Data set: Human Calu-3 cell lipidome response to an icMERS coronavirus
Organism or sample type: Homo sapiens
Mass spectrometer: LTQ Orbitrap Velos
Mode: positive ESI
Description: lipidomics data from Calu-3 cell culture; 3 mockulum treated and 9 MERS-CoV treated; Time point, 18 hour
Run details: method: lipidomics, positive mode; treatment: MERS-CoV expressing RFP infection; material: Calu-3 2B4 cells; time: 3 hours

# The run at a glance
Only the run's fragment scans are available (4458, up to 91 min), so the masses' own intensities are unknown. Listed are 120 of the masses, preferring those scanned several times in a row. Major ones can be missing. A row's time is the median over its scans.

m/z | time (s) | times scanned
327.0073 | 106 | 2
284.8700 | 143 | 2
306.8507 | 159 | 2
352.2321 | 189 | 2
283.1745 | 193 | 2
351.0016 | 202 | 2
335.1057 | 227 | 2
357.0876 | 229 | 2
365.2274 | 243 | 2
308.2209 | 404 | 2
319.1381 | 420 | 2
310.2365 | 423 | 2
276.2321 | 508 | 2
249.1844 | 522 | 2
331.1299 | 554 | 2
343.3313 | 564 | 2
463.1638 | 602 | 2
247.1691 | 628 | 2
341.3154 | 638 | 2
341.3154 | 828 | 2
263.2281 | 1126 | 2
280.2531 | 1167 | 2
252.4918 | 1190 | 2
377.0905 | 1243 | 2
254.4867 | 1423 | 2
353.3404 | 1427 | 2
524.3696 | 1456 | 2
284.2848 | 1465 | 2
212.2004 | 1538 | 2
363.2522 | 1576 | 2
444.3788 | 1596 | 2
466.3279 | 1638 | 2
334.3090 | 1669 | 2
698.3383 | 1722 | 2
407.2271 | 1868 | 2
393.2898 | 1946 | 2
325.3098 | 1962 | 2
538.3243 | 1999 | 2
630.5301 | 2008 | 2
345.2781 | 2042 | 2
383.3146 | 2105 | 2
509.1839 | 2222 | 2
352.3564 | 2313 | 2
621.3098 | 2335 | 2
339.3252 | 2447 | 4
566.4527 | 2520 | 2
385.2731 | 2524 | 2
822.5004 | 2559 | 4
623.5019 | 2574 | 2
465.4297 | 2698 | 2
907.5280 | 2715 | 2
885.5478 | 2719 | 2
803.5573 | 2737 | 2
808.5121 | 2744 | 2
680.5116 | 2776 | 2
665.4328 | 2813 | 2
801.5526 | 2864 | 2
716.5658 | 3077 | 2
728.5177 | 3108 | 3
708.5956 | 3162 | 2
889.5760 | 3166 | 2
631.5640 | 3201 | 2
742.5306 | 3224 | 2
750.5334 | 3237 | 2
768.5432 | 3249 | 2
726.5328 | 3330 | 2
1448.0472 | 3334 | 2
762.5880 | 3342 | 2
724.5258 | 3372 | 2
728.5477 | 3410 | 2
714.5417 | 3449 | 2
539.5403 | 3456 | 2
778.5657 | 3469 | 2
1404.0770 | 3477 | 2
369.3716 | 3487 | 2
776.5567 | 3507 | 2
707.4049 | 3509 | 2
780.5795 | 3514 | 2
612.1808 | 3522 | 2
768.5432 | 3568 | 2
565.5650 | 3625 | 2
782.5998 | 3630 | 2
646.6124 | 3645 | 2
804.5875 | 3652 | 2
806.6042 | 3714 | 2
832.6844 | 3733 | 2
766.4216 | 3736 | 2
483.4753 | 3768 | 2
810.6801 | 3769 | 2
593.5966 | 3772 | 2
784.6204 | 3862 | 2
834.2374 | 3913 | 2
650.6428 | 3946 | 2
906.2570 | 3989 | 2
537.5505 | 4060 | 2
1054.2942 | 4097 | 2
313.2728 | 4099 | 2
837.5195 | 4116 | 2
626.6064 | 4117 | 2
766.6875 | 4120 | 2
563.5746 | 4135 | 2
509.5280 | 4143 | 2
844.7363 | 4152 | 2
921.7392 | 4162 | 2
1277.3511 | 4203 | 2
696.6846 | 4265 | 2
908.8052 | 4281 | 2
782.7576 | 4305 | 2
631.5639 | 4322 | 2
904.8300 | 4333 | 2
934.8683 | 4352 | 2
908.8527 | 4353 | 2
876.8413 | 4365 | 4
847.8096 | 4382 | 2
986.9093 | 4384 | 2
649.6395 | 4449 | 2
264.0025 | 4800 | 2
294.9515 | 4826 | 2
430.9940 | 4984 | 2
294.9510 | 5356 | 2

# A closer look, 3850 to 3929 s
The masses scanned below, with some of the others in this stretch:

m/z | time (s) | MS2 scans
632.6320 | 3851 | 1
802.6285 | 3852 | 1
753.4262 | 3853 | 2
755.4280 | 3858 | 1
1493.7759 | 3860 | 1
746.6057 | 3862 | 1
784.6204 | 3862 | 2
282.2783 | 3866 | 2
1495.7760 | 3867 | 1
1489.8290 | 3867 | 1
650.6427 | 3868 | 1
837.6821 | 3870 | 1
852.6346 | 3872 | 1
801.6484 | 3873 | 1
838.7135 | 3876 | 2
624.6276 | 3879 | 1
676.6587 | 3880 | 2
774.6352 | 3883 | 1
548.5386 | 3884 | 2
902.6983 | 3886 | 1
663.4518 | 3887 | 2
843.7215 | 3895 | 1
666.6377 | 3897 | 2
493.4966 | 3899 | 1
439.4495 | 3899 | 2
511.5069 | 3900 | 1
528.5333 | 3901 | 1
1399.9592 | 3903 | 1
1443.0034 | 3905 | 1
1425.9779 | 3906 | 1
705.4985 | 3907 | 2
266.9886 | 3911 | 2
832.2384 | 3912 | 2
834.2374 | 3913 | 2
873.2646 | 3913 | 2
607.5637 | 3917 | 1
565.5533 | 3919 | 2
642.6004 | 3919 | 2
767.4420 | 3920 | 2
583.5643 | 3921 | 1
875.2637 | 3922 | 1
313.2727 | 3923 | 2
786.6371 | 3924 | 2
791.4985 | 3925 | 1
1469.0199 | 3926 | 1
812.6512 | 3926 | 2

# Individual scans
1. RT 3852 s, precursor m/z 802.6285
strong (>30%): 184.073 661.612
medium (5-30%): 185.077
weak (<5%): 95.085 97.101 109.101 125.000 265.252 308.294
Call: Ion formula C45H89NO8P+; adduct and structure open. (p = 0.99). Class: Glycerophospholipids.
Assigned peaks: 184.073 = C5H15NO4P+ | 661.612 = C43H81O4+ (C2H8NO4P lost)

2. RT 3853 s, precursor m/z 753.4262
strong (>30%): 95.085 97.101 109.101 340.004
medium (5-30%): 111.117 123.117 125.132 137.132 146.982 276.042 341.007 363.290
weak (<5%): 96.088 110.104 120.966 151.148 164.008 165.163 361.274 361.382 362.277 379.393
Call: Fragments with one fitting formula: 137.132 C10H17+, 125.132 C9H17+, 123.117 C9H15+, 111.117 C8H15+, 109.101 C8H13+, 97.101 C7H13+, 95.085 C7H11+.

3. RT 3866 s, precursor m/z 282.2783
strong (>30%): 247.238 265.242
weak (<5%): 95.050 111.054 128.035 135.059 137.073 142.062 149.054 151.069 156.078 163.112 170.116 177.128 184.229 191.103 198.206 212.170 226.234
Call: Ion formula probably C18H36NO+. May be an in-source fragment.

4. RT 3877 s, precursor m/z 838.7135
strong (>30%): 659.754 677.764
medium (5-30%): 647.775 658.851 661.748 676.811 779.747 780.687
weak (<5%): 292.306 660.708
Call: Ion formula C50H96NO8+; adduct and structure open. This scan alone may not settle the call. Some main peaks are unassigned, so the spectrum may be mixed.

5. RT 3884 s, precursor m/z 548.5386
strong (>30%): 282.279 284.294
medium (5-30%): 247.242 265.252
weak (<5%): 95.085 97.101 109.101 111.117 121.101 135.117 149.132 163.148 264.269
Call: Ion formula C36H70NO2+; adduct and structure open. (p = 1.00). Class: Fatty Acyls.
Assigned peaks: 247.242 = C18H31+ | 264.269 = C18H34N+ | 265.252 = C18H33O+ | 282.279 = C18H36NO+ | 284.294 = C18H38NO+

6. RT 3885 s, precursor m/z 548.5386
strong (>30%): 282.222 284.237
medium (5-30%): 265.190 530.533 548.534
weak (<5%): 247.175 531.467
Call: Ion formula C36H70NO2+; adduct and structure open. This scan alone may not settle the call.

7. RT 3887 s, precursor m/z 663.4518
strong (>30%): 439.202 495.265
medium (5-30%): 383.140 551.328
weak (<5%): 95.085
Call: [M+H]+ of C42H63O4P; probably Tris(2,4-di-tert-butylphenyl)phosphate, CC(C)(C)c1ccc(OP(=O)(Oc2ccc(C(C)(C)C)cc2C(C)(C)C)Oc2ccc(C(C)(C)C)cc2C(C)(C)C)c(C(C)(C)C)c1 or a near isomer. (p = 0.83). Class: Organic phosphoric acids and derivatives.
Structure candidates for C42H63O4P [M+H]+, most likely first: Tris(2,4-di-tert-butylphenyl)phosphate, CC(C)(C)c1ccc(OP(=O)(Oc2ccc(C(C)(C)C)cc2C(C)(C)C)Oc2ccc(C(C)(C)C)cc2C(C)(C)C)c(C(C)(C)C)c1 (0.43) | tris(3,5-ditert-butylphenyl) phosphate, CC(C)(C)c1cc(OP(=O)(Oc2cc(C(C)(C)C)cc(C(C)(C)C)c2)Oc2cc(C(C)(C)C)cc(C(C)(C)C)c2)cc(C(C)(C)C)c1 (0.03) | other (0.54)
Assigned peaks: 383.140 = C22H24O4P+ | 439.202 = C26H32O4P+ | 495.265 = C30H40O4P+ (C12H24 lost) | 551.328 = C34H48O4P+ (C8H16 lost)

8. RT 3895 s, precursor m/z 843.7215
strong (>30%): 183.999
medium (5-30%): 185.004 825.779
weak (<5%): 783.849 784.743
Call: Ion formula probably C49H98N2O6P+. What was isolated is the M+2 isotope of that ion.

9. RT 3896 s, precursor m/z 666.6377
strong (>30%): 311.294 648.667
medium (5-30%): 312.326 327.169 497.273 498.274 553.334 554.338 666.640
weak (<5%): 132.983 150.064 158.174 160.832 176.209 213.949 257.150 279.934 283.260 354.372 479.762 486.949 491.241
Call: Ion formula probably C42H84NO4+. (p = 0.66).
Structure candidates for C42H84NO4 [M]+, most likely first: dimethylbis[2-(octadecanoyloxy)ethyl]azanium, CCCCCCCCCCCCCCCCCC(=O)OCC[N+](C)(C)CCOC(=O)CCCCCCCCCCCCCCCCC (0.36) | other (0.64)
Assigned peaks: 311.294 = C20H39O2+ | 312.326 = C20H42NO+ | 354.372 = C23H48NO+ | 666.640 = C42H84NO4+ (precursor)

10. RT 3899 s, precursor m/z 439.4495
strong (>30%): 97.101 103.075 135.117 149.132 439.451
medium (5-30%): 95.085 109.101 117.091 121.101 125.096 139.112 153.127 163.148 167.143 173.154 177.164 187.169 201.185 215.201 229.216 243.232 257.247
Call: Ion C29H59O2+, likely [M+H]+ of C29H58O2; structure open. (p = 0.95). Class: Fatty Acyls.
Structure candidates for C29H58O2 [M+H]+, most likely first: Methyl octacosanoate, CCCCCCCCCCCCCCCCCCCCCCCCCCCC(=O)OC (0.24) | ethyl heptacosanoate, CCCCCCCCCCCCCCCCCCCCCCCCCCC(=O)OCC (0.04) | pentyl tetracosanoate, CCCCCCCCCCCCCCCCCCCCCCCC(=O)OCCCCC (0.04) | other (0.68)
Assigned peaks: 95.085 = C7H11+ | 97.101 = C7H13+ | 103.075 = C5H11O2+ | 109.101 = C8H13+ | 117.091 = C6H13O2+ | 121.101 = C9H13+ | 125.096 = C8H13O+ | 135.117 = C10H15+ | 139.112 = C9H15O+ | 149.132 = C11H17+ | 153.127 = C10H17O+ | 163.148 = C12H19+ | 167.143 = C11H19O+ | 173.154 = C10H21O2+ | 177.164 = C13H21+ | 187.169 = C11H23O2+ | 201.185 = C12H25O2+ | 215.201 = C13H27O2+ | 229.216 = C14H29O2+ | 243.232 = C15H31O2+ (C14H28 lost) | 257.247 = C16H33O2+ (C13H26 lost) | 439.451 = C29H59O2+ (precursor)

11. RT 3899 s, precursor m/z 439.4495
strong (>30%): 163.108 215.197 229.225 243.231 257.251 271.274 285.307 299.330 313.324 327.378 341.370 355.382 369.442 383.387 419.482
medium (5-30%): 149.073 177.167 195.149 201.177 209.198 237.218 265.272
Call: Ion formula C29H59O2+; adduct and structure open. This scan alone may not settle the call. Some main peaks are unassigned, so the spectrum may be mixed.

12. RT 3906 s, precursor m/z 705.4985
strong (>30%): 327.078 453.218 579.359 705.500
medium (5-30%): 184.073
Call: Ion formula probably C45H70O4P+. This scan alone may not settle the call. (p = 0.71).
Structure candidates for C45H69O4P [M+H]+, most likely first: tris(4-nonylphenyl) phosphate, CCCCCCCCCc1ccc(OP(=O)(Oc2ccc(CCCCCCCCC)cc2)Oc2ccc(CCCCCCCCC)cc2)cc1 (0.05) | tris(2-nonylphenyl) phosphate, CCCCCCCCCc1ccccc1OP(=O)(Oc1ccccc1CCCCCCCCC)Oc1ccccc1CCCCCCCCC (0.05) | other (0.90)
Assigned peaks: 327.078 = C18H16O4P+ | 453.218 = C27H34O4P+ | 579.359 = C36H52O4P+ (C9H18 lost) | 705.500 = C45H70O4P+ (precursor)

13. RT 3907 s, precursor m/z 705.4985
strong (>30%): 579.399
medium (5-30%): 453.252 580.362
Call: Ion formula probably C45H70O4P+. This scan alone may not settle the call.

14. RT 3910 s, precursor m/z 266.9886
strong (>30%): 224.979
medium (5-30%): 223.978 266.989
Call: Likely inorganic or metal-containing ion. (p = 0.80)

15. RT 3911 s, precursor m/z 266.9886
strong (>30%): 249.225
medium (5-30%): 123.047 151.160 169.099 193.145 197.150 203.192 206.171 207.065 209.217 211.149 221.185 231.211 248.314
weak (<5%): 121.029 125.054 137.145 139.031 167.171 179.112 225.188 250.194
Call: Likely inorganic or metal-containing ion. This scan alone may not settle the call. (p = 0.78)

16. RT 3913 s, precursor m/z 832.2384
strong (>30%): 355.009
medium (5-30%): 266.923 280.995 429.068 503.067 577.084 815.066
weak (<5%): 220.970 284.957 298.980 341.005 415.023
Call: Likely siloxane background ion. This scan alone may not settle the call. (p = 0.93)

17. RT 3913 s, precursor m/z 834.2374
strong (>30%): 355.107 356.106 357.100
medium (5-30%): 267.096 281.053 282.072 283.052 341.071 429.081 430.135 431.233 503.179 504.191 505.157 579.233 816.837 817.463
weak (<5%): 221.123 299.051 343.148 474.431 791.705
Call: Likely siloxane background ion. This scan alone may not settle the call. (p = 0.93)

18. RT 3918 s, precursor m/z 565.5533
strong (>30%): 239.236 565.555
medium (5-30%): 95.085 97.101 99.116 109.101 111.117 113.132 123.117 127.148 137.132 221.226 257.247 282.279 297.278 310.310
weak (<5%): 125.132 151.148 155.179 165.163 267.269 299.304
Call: Candidate ion formulas, none certain: C37H73O3+, score 0.81. If right, neutral C37H72O3, [M+H]+. Assuming C37H73O3+: fragment formulas: 297.278 C19H37O2+, 267.269 C18H35O+, 257.247 C16H33O2+, 239.236 C16H31O+, 221.226 C16H29+, 165.163 C12H21+, 155.179 C11H23+, 151.148 C11H19+, 137.132 C10H17+, 127.148 C9H19+, 125.132 C9H17+, 123.117 C9H15+, 113.132 C8H17+, 111.117 C8H15+, 109.101 C8H13+, 99.116 C7H15+, 97.101 C7H13+, 95.085 C7H11+.

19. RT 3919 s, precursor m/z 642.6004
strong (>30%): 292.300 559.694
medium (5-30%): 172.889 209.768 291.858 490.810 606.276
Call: Ion formula C39H80NO5+; adduct and structure open.

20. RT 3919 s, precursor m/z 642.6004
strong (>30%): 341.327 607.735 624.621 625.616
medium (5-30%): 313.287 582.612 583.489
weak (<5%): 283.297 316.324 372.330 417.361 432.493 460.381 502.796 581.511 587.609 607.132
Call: Ion formula probably C39H80NO5+.

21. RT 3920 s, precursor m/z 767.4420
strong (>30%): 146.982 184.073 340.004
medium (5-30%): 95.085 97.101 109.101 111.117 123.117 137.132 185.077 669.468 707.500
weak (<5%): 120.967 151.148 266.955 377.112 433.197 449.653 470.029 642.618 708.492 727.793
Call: Neutral losses: H3PO4 to 669.468. Fragments with one fitting formula: 137.132 C10H17+, 123.117 C9H15+, 111.117 C8H15+, 109.101 C8H13+, 97.101 C7H13+, 95.085 C7H11+.

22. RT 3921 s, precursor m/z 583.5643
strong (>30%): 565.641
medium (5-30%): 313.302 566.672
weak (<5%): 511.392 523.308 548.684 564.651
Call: Ion formula probably C37H75O4+. This scan alone may not settle the call. Some main peaks are unassigned, so the spectrum may be mixed.

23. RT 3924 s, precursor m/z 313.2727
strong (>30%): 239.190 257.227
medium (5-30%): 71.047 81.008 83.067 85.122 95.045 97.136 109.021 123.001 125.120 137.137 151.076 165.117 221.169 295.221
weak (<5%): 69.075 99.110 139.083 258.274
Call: Ion formula probably C19H37O3+.

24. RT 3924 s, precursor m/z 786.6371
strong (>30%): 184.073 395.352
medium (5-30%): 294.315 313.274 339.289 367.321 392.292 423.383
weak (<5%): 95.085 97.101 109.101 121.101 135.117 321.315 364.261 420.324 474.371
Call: A weak lead: PE O-40:2, C45H88NO7P, [M+H]+. (p = 0.55).
Assigned peaks: 184.073 = C5H15NO4P+ | 294.315 = C20H40N+ | 313.274 = C19H37O3+ | 339.289 = C21H39O3+ | 367.321 = C23H43O3+ | 392.292 = C20H43NO4P+ | 395.352 = C25H47O3+ | 423.383 = C27H51O3+

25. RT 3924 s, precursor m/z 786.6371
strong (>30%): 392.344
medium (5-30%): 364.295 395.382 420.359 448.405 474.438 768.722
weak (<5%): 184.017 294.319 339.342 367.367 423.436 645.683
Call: A weak lead: PE O-40:2, C45H88NO7P, [M+H]+. This scan alone may not settle the call. (p = 0.52).
Assigned peaks: 420.359 = C23H51NO3P+

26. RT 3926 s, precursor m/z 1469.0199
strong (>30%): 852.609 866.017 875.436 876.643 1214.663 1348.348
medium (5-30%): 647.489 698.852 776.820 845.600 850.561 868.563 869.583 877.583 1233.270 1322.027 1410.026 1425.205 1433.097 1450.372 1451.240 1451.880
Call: Ion formula probably C81H148NO17P2+. Some main peaks are unassigned, so the spectrum may be mixed.

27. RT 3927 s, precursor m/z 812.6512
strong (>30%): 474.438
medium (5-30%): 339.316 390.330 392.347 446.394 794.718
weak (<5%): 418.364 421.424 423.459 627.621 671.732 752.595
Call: Ion formula C47H91NO7P+; adduct and structure open. This scan alone may not settle the call.

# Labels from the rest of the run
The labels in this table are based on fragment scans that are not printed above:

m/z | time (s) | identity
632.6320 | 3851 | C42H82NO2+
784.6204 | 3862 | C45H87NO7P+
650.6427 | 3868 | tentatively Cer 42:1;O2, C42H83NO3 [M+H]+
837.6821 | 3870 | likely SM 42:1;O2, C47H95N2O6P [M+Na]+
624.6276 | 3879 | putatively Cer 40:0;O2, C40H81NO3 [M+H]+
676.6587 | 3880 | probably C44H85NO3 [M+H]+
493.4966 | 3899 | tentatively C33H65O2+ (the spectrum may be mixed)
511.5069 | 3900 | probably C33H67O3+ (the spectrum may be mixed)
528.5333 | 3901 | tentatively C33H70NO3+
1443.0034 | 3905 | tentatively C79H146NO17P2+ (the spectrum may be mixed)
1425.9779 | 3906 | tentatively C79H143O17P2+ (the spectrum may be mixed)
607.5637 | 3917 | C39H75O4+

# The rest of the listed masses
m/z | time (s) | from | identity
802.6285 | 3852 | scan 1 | C45H89NO8P+
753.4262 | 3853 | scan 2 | no label
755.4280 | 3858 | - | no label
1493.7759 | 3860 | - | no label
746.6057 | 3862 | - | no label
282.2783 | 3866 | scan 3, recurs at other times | tentatively C18H36NO+ (perhaps background, or a peak's tail)
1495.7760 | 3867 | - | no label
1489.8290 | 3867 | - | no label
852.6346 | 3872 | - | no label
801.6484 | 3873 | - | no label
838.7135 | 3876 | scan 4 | probably C50H96NO8+ (the spectrum may be mixed)
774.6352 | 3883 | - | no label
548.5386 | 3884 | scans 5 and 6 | C36H70NO2+
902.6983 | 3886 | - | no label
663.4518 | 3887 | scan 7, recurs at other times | likely Tris(2,4-di-tert-butylphenyl)phosphate or an isomer, C42H63O4P [M+H]+, usually a lab contaminant (perhaps background, or a peak's tail)
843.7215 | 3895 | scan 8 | perhaps an isotope peak of C49H98N2O6P+
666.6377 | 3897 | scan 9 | tentatively C42H84NO4+
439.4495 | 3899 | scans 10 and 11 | probably C29H58O2 [M+H]+
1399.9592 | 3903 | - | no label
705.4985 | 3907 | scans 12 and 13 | tentatively C45H70O4P+
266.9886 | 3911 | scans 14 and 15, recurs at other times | probably an inorganic or metal-containing ion (perhaps background, or a peak's tail)
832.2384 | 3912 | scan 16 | probably a siloxane background ion
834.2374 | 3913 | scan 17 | probably a siloxane background ion
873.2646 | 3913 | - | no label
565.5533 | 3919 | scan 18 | no label
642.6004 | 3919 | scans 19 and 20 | probably C39H80NO5+
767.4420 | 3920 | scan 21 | no label
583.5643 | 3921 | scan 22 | tentatively C37H75O4+ (the spectrum may be mixed)
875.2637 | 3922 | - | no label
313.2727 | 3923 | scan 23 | tentatively C19H37O3+
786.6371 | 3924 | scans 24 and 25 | tentatively PE O-40:2, C45H88NO7P [M+H]+
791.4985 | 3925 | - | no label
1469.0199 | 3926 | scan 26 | tentatively C81H148NO17P2+ (the spectrum may be mixed)
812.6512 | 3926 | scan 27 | probably C47H91NO7P+